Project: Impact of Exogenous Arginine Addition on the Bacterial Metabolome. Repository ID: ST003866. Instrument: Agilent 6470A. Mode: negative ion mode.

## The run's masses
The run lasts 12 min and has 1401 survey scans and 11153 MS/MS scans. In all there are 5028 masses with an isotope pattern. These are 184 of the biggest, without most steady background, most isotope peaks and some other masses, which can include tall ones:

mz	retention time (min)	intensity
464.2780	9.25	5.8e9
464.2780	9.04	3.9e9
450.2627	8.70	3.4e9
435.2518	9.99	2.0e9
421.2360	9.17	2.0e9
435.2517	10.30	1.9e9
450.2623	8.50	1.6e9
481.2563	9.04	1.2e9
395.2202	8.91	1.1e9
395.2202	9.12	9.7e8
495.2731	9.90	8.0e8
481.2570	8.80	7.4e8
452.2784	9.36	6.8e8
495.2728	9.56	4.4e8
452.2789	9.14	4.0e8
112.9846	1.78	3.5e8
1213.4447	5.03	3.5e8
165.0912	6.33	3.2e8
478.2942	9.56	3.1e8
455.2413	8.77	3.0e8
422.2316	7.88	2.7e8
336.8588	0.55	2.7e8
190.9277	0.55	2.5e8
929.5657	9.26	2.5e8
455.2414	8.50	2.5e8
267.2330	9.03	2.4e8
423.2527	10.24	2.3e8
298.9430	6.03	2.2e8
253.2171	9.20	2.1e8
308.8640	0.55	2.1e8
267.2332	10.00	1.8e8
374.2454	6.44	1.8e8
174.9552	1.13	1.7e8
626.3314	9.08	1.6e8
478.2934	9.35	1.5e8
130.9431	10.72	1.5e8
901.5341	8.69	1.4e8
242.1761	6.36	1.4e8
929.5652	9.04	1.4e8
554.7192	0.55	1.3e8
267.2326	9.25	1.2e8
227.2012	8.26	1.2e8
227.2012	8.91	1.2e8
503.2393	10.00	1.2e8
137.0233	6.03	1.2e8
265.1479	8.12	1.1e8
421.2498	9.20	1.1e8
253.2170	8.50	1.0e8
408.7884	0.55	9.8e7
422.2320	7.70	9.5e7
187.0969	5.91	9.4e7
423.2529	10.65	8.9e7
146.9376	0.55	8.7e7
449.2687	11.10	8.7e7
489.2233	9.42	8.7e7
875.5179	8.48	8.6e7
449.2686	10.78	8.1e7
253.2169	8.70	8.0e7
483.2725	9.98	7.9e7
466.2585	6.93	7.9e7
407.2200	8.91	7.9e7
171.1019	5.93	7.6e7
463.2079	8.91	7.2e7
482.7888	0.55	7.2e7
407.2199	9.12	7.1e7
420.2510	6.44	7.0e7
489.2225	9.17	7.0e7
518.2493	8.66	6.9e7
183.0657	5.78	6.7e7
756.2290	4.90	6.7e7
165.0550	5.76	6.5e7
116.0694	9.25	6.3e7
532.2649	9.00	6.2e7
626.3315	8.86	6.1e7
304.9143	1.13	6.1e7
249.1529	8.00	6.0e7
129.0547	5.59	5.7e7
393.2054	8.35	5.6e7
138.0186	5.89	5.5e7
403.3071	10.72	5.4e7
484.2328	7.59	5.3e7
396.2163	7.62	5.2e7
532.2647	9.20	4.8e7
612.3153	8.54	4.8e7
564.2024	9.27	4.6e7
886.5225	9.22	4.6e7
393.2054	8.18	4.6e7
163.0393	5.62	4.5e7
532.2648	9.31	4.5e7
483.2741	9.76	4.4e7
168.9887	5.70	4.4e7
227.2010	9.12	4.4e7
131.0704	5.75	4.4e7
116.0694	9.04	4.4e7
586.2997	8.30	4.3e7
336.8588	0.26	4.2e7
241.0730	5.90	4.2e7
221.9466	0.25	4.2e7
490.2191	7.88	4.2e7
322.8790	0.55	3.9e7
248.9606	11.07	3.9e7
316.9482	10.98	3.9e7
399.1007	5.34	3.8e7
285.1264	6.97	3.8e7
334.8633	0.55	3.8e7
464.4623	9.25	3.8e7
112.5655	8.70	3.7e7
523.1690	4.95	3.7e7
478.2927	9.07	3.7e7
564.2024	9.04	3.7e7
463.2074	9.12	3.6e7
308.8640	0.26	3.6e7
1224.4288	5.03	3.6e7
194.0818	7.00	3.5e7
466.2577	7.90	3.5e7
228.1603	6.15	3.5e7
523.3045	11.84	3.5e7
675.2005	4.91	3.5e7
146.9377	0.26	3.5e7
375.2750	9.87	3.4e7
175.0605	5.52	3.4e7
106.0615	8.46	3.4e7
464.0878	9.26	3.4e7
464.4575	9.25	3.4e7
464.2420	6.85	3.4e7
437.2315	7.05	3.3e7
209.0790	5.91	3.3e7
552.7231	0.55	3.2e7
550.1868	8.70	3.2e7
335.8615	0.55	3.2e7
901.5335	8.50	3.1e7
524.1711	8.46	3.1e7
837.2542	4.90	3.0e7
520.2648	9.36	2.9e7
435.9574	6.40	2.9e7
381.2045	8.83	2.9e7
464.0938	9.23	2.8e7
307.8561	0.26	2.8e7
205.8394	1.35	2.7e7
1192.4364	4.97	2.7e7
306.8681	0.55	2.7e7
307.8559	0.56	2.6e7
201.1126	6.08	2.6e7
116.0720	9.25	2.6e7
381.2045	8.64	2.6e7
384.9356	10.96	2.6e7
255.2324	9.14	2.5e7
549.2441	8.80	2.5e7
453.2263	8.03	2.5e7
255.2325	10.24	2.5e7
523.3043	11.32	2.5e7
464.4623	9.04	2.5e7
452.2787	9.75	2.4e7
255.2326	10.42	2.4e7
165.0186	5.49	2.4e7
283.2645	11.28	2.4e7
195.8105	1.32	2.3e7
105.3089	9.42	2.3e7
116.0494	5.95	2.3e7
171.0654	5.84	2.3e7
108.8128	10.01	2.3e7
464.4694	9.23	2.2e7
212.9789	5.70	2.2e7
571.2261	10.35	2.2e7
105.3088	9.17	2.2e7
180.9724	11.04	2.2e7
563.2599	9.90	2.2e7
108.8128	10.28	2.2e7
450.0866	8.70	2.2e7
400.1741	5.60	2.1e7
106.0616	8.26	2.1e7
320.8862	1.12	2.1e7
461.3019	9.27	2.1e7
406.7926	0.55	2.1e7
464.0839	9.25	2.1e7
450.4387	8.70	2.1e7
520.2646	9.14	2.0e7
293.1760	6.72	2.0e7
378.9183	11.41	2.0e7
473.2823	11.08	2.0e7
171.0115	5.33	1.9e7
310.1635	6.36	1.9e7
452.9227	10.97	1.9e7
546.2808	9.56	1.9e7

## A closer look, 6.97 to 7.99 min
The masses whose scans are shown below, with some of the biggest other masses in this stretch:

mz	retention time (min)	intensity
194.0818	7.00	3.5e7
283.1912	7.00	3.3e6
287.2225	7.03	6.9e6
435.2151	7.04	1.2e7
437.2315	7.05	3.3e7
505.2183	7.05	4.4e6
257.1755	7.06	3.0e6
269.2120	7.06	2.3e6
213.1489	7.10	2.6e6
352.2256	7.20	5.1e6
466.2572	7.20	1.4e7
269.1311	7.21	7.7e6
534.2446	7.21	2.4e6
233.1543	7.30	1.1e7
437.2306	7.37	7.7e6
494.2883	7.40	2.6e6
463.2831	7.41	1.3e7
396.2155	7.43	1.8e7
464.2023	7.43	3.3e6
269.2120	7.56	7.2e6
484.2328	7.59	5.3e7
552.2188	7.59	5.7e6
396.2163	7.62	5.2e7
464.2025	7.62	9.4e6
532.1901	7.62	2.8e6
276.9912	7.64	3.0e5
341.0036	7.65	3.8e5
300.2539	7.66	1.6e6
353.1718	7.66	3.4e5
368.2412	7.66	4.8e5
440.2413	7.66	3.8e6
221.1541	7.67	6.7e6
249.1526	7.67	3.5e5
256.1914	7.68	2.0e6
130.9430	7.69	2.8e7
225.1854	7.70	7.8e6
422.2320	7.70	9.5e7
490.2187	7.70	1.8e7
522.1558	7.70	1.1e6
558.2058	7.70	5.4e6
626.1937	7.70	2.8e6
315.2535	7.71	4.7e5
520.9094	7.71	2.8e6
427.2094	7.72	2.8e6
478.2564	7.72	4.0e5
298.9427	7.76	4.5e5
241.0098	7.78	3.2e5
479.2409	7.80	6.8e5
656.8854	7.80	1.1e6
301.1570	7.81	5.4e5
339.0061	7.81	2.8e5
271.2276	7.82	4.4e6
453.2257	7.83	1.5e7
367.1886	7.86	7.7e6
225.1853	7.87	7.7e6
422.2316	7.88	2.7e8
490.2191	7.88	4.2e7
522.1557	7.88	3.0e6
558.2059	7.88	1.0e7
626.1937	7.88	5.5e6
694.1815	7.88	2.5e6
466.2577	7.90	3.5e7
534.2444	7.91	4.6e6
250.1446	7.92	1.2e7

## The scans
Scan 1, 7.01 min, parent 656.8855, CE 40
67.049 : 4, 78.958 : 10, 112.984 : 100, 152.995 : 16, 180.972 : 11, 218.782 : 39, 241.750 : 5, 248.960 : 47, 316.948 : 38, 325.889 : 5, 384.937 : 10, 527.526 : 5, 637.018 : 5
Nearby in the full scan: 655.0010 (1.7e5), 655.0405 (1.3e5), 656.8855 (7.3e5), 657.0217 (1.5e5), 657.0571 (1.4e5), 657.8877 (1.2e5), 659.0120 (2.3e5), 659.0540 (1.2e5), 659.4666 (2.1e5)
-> Reads as inorganic or metal-containing ion.

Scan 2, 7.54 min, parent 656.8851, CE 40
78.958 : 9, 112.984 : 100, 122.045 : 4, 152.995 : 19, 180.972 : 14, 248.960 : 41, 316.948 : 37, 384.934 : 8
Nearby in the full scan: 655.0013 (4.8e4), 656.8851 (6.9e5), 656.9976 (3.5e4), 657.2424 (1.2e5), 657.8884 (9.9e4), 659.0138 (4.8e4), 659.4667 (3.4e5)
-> Reads as inorganic or metal-containing ion.

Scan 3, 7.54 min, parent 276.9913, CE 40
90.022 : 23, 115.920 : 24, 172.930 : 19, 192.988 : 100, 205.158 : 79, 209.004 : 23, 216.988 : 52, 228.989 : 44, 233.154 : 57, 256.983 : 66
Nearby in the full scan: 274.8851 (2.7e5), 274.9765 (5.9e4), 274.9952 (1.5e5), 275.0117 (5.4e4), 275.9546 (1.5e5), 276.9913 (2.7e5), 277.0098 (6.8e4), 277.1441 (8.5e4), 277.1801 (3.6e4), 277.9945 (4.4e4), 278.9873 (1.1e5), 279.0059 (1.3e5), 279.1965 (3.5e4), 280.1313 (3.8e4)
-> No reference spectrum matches. No confident formula. Neutral losses: HF to 256.983, CH4S to 228.989.

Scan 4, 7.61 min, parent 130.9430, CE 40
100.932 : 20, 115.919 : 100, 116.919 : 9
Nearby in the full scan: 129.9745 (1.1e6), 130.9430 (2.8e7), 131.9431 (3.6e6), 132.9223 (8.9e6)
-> Reads as inorganic or metal-containing ion.

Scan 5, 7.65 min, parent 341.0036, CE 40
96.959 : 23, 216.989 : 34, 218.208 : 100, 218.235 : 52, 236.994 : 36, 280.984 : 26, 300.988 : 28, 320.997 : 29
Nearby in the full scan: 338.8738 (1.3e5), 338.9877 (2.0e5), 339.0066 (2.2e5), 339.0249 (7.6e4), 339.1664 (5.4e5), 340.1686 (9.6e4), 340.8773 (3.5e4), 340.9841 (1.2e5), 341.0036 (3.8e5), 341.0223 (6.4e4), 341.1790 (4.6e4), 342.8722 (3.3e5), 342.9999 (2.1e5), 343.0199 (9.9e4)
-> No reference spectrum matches. No confident formula. Neutral losses: HF to 320.997, C2H4O2 to 280.984.

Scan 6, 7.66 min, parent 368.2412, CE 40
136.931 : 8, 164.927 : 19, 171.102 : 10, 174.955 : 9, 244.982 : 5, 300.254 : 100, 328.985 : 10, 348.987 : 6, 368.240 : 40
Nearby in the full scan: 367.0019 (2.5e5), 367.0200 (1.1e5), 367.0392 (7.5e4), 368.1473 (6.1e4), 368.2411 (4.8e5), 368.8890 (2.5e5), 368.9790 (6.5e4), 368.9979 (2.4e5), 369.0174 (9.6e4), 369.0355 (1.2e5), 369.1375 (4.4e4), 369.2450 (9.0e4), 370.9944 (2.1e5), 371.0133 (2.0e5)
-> Best ion formula, uncertain: C18H35NNaO5-. This ion alone may not settle the call.

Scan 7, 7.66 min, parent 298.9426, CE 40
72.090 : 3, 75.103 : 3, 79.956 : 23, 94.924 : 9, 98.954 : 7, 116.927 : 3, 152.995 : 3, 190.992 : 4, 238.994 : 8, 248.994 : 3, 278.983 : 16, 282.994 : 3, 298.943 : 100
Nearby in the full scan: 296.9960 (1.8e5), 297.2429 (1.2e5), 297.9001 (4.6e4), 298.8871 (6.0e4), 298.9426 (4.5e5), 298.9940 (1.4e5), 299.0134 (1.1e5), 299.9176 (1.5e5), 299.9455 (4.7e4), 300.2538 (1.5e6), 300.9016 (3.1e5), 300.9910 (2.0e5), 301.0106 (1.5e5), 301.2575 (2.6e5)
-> Reads as inorganic or metal-containing ion. This scan alone may not settle the call.

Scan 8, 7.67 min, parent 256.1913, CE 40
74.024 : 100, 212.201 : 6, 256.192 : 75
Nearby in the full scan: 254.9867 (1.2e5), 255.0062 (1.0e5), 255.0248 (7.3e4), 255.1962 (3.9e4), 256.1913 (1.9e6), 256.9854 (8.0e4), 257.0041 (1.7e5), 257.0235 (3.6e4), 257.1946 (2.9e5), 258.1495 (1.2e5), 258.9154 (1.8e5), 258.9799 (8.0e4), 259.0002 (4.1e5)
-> Ion formula C14H26NO3-; adduct and structure open. Class: Carboxylic acids and derivatives.

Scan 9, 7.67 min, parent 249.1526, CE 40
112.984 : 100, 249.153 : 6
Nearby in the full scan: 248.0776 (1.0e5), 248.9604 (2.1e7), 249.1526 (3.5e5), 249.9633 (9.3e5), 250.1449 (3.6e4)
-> Ion formula C12H25O3S-; adduct and structure open. Some main peaks are unassigned, so the spectrum may be mixed. The spectrum may be mixed.

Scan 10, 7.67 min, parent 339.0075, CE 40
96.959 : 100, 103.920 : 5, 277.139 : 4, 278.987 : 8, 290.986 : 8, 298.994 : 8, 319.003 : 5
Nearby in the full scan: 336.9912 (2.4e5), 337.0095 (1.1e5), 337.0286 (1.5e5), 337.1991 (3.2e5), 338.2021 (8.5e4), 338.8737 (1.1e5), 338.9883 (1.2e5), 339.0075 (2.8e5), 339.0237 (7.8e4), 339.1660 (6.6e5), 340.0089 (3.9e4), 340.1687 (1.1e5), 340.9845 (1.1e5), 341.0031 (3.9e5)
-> Reads as inorganic or metal-containing ion. The spectrum may be mixed.

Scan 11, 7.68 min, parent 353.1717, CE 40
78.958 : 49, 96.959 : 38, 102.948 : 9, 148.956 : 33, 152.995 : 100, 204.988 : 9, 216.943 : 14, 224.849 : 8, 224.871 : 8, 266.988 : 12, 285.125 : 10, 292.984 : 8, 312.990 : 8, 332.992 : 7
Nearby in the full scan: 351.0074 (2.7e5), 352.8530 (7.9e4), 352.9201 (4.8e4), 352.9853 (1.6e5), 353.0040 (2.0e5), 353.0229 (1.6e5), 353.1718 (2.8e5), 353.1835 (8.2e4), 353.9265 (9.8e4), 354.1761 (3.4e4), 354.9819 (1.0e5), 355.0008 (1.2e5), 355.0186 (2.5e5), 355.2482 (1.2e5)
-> Fragment formulas: 285.125 C14H22O4P-, 152.995 C3H6O5P-, 78.958 O3P-. A weak lead: LPA 12:0, C15H31O7P, [M-H]-. The spectrum may be mixed.

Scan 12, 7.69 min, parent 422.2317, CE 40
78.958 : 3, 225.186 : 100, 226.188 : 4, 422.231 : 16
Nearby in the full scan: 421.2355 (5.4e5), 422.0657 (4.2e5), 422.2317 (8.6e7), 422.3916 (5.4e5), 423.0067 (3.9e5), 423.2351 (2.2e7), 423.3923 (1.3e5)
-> lysophosphatidylethanolamine; LPE 14:1; C19H38NO7P; [M-H]-.

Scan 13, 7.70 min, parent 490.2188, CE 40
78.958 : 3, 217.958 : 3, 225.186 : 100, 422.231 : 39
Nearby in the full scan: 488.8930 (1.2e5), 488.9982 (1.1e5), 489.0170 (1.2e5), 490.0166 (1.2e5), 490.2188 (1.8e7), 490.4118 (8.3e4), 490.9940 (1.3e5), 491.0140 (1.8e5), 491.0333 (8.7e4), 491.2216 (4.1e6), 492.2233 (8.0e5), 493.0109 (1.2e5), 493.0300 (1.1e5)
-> Appears at about the same time as scan 12, and the two masses fit one molecule, C19H38NO7P, as [M-H]- there and [M-H+HCOONa]- here. A weak lead: LPE 14:1, C19H38NO7P, [M-H+HCOONa]-. This ion alone may not settle the call.

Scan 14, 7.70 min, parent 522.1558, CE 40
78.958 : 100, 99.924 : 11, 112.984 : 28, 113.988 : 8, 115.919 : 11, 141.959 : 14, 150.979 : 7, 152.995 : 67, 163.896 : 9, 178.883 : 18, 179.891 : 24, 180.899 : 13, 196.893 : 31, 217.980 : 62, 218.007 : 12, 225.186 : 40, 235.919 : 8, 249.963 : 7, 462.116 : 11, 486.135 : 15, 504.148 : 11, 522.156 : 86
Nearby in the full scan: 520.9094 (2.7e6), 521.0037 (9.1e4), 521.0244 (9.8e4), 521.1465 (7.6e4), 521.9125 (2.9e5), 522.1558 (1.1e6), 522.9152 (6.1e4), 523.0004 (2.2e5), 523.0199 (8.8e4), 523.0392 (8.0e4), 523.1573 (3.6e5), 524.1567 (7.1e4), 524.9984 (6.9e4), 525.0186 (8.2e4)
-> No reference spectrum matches. No confident formula. Neutral losses: H2O to 504.148, 2 H2O to 486.135.

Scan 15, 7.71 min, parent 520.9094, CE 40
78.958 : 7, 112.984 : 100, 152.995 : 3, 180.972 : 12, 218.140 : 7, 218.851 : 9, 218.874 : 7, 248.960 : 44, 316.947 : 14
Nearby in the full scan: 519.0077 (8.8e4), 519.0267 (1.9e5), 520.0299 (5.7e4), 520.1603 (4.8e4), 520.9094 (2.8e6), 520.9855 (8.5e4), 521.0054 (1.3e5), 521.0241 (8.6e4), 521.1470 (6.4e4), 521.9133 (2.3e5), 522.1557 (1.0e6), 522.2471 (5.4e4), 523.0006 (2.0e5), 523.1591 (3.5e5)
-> Reads as inorganic or metal-containing ion.

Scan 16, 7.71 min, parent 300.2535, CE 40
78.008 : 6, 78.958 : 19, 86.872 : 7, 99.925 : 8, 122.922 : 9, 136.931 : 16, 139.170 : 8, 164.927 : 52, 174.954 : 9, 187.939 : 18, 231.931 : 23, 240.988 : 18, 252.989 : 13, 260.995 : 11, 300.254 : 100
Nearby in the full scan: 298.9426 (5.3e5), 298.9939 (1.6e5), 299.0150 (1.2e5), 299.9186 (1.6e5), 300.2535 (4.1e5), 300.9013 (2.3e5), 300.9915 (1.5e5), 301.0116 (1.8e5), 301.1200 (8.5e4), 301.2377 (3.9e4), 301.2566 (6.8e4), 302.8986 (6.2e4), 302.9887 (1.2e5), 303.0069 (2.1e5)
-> Best ion formula, uncertain: C17H34NO3-. This scan alone may not settle the call. Some main peaks are unassigned, so the spectrum may be mixed. The spectrum may be mixed.

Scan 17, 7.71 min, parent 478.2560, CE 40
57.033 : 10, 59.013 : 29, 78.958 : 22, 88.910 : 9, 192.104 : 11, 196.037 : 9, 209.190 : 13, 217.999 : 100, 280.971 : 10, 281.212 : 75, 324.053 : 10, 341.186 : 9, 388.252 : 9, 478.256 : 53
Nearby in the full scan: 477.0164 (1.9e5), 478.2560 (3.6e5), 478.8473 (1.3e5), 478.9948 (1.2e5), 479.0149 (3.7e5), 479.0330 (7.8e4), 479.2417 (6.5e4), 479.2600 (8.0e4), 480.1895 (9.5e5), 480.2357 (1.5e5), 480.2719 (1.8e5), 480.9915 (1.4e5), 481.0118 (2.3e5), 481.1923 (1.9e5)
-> Likely formula C22H42NO8P ([M-H]-, ion C22H41NO8P-). This scan alone may not settle the call.
Possible structures for C22H42NO8P [M-H]- (probability): CCCCCC=CCCCCCCCC(=O)NCCOP(=O)(O)OCC(O)COC(C)=O (0.35) | not listed (0.65)

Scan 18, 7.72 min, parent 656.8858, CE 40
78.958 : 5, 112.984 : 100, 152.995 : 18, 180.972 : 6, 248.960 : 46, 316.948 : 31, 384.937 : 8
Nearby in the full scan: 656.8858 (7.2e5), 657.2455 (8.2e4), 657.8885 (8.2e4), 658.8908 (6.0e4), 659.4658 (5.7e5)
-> Reads as inorganic or metal-containing ion.

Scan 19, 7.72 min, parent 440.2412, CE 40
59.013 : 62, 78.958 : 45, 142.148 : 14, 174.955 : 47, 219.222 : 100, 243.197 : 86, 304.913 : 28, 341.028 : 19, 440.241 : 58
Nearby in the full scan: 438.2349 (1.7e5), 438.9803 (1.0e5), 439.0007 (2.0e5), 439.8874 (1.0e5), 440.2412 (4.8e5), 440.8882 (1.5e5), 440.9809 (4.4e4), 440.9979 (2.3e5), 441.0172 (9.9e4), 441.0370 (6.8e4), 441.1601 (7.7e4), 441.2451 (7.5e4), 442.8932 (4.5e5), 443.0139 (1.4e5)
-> Ion formula C19H39NO8P-; adduct and structure open. This ion alone may not settle the call.

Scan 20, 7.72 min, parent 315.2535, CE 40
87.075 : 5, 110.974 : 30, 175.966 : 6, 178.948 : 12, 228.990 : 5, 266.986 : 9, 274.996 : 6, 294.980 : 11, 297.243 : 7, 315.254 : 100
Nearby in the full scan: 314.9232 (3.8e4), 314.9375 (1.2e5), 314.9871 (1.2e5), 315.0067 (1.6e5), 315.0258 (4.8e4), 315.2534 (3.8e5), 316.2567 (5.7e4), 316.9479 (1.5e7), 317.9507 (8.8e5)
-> Best ion formula, uncertain: C18H35O4-. The spectrum may be mixed.

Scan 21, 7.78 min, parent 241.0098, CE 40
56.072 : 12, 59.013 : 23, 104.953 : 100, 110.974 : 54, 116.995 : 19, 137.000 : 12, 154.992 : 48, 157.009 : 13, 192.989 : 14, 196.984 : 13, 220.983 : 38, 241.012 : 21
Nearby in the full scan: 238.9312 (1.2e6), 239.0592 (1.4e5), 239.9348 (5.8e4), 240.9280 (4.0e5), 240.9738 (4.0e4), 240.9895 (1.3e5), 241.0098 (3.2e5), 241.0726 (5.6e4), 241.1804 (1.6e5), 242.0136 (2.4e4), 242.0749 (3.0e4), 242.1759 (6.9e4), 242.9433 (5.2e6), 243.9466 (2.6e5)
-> Best ion formula, uncertain: C6H4F7O2-. This spectrum alone may not be enough to confirm it. The spectrum may be mixed.

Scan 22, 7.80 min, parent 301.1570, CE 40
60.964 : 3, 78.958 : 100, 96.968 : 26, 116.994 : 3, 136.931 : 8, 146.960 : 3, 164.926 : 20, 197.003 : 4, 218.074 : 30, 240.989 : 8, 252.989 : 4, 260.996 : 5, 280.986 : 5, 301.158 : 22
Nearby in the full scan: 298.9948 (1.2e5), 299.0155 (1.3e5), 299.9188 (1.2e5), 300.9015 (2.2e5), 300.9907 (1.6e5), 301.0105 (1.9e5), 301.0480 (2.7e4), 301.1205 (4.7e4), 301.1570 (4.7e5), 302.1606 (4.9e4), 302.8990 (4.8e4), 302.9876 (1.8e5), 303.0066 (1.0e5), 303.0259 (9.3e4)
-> Peaks explained: 96.968 H2O4P-, 78.958 O3P-. Likely formula C15H27O4P ([M-H]-, ion C15H26O4P-).
Possible structures for C15H27O4P [M-H]- (probability): farnesyl monophosphate, CC(C)=CCCC(C)=CCCC(C)=CCOP(=O)(O)O (0.08) | CC1=C(COP(=O)(O)O)C2(C)CCCC(C)(C)C2CC1 (0.03) | not listed (0.89)

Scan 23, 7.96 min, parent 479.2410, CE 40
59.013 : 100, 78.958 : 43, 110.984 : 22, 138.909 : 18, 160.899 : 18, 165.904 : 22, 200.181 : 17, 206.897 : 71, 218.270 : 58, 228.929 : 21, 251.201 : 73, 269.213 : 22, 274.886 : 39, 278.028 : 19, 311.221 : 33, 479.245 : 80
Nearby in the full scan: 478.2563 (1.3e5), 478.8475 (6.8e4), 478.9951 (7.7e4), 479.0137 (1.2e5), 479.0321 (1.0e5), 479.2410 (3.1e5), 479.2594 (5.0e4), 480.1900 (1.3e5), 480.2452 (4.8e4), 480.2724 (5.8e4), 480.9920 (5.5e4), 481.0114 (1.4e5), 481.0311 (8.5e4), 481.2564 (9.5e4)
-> Ion formula C22H40O9P-; adduct and structure open. This ion alone may not settle the call.

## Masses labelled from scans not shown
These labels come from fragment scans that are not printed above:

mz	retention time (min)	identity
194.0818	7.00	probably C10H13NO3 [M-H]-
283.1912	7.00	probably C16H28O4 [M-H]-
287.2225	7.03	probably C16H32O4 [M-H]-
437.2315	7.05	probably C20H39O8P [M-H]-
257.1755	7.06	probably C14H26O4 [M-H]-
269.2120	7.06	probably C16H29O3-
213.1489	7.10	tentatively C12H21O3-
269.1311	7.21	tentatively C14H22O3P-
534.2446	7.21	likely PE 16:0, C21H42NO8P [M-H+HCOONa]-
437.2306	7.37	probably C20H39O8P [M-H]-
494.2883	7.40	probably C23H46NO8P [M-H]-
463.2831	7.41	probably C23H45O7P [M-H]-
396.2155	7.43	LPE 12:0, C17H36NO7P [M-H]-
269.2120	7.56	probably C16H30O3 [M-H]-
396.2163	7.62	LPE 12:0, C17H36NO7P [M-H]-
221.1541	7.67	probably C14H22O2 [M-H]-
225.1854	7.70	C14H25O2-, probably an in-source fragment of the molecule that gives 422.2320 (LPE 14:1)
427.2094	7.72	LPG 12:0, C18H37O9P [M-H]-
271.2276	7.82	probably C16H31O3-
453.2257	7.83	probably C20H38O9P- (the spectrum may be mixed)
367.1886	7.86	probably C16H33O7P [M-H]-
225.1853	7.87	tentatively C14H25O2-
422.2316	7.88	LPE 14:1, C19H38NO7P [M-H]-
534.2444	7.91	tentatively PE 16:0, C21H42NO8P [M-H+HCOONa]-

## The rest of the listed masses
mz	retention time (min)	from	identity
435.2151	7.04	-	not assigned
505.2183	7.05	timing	probably [M-H+HCOONa]- of the molecule that gives 437.2315 (C20H39O8P)
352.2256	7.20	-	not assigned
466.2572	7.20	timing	probably [M-H]- of the molecule that gives 534.2446 (likely PE 16:0)
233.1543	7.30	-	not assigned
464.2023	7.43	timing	probably [M-H+HCOONa]- of the molecule that gives 396.2155 (LPE 12:0)
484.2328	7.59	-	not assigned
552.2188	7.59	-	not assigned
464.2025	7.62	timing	probably [M-H+HCOONa]- of the molecule that gives 396.2163 (LPE 12:0)
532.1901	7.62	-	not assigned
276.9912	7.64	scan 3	not assigned
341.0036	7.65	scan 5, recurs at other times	not assigned (perhaps background, or a peak's tail)
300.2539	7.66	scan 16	tentatively C17H34NO3- (the spectrum may be mixed)
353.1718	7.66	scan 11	tentatively LPA 12:0, C15H31O7P [M-H]- (the spectrum may be mixed)
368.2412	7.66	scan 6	tentatively C18H35NNaO5-
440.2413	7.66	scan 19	probably C19H39NO8P-
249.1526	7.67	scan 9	probably C12H25O3S- (the spectrum may be mixed)
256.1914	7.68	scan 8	C14H26NO3-
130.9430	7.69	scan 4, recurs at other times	probably an inorganic or metal-containing ion (perhaps background, or a peak's tail)
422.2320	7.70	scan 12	LPE 14:1, C19H38NO7P [M-H]-
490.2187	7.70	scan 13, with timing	probably [M-H+HCOONa]- of the molecule that gives 422.2320 (LPE 14:1)
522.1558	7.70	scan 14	not assigned
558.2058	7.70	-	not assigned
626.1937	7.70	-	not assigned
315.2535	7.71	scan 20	tentatively C18H35O4- (the spectrum may be mixed)
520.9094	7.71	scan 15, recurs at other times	probably an inorganic or metal-containing ion (perhaps background, or a peak's tail)
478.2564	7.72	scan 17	probably C22H42NO8P [M-H]-
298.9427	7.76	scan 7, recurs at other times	probably an inorganic or metal-containing ion (perhaps background, or a peak's tail)
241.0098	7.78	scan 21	tentatively C6H4F7O2- (the spectrum may be mixed)
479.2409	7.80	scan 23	probably C22H40O9P-
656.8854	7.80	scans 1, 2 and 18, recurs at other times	probably an inorganic or metal-containing ion (perhaps background, or a peak's tail)
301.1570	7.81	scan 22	probably C15H27O4P [M-H]-
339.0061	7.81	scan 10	probably an inorganic or metal-containing ion
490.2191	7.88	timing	probably [M-H+HCOONa]- of the molecule that gives 422.2316 (LPE 14:1)
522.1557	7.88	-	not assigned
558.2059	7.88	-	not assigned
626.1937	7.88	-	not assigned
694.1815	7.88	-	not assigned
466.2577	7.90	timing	probably [M-H]- of the molecule that gives 534.2444 (tentatively PE 16:0)
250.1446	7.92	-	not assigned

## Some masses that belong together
- At 7.05 min, 2 masses probably come from one molecule, C20H39O8P: 437.2315 [M-H]- and 505.2183 [M-H+HCOONa]-.
- At 7.21 min, 2 masses probably come from one molecule, likely PE 16:0 (C21H42NO8P): 534.2446 [M-H+HCOONa]- and 466.2572 [M-H]-.
- At 7.43 min, 2 masses probably come from one molecule, LPE 12:0 (C17H36NO7P): 396.2155 [M-H]- and 464.2023 [M-H+HCOONa]-.
- At 7.62 min, 2 masses probably come from one molecule, LPE 12:0 (C17H36NO7P): 396.2163 [M-H]- and 464.2025 [M-H+HCOONa]-.
- At 7.70 min, 3 masses probably come from one molecule, LPE 14:1 (C19H38NO7P): 422.2320 [M-H]-, 490.2187 [M-H+HCOONa]- and 225.1854 fragment.
- At 7.88 min, 2 masses probably come from one molecule, LPE 14:1 (C19H38NO7P): 422.2316 [M-H]- and 490.2191 [M-H+HCOONa]-.
- At 7.91 min, 2 masses probably come from one molecule, tentatively PE 16:0 (C21H42NO8P): 534.2444 [M-H+HCOONa]- and 466.2577 [M-H]-.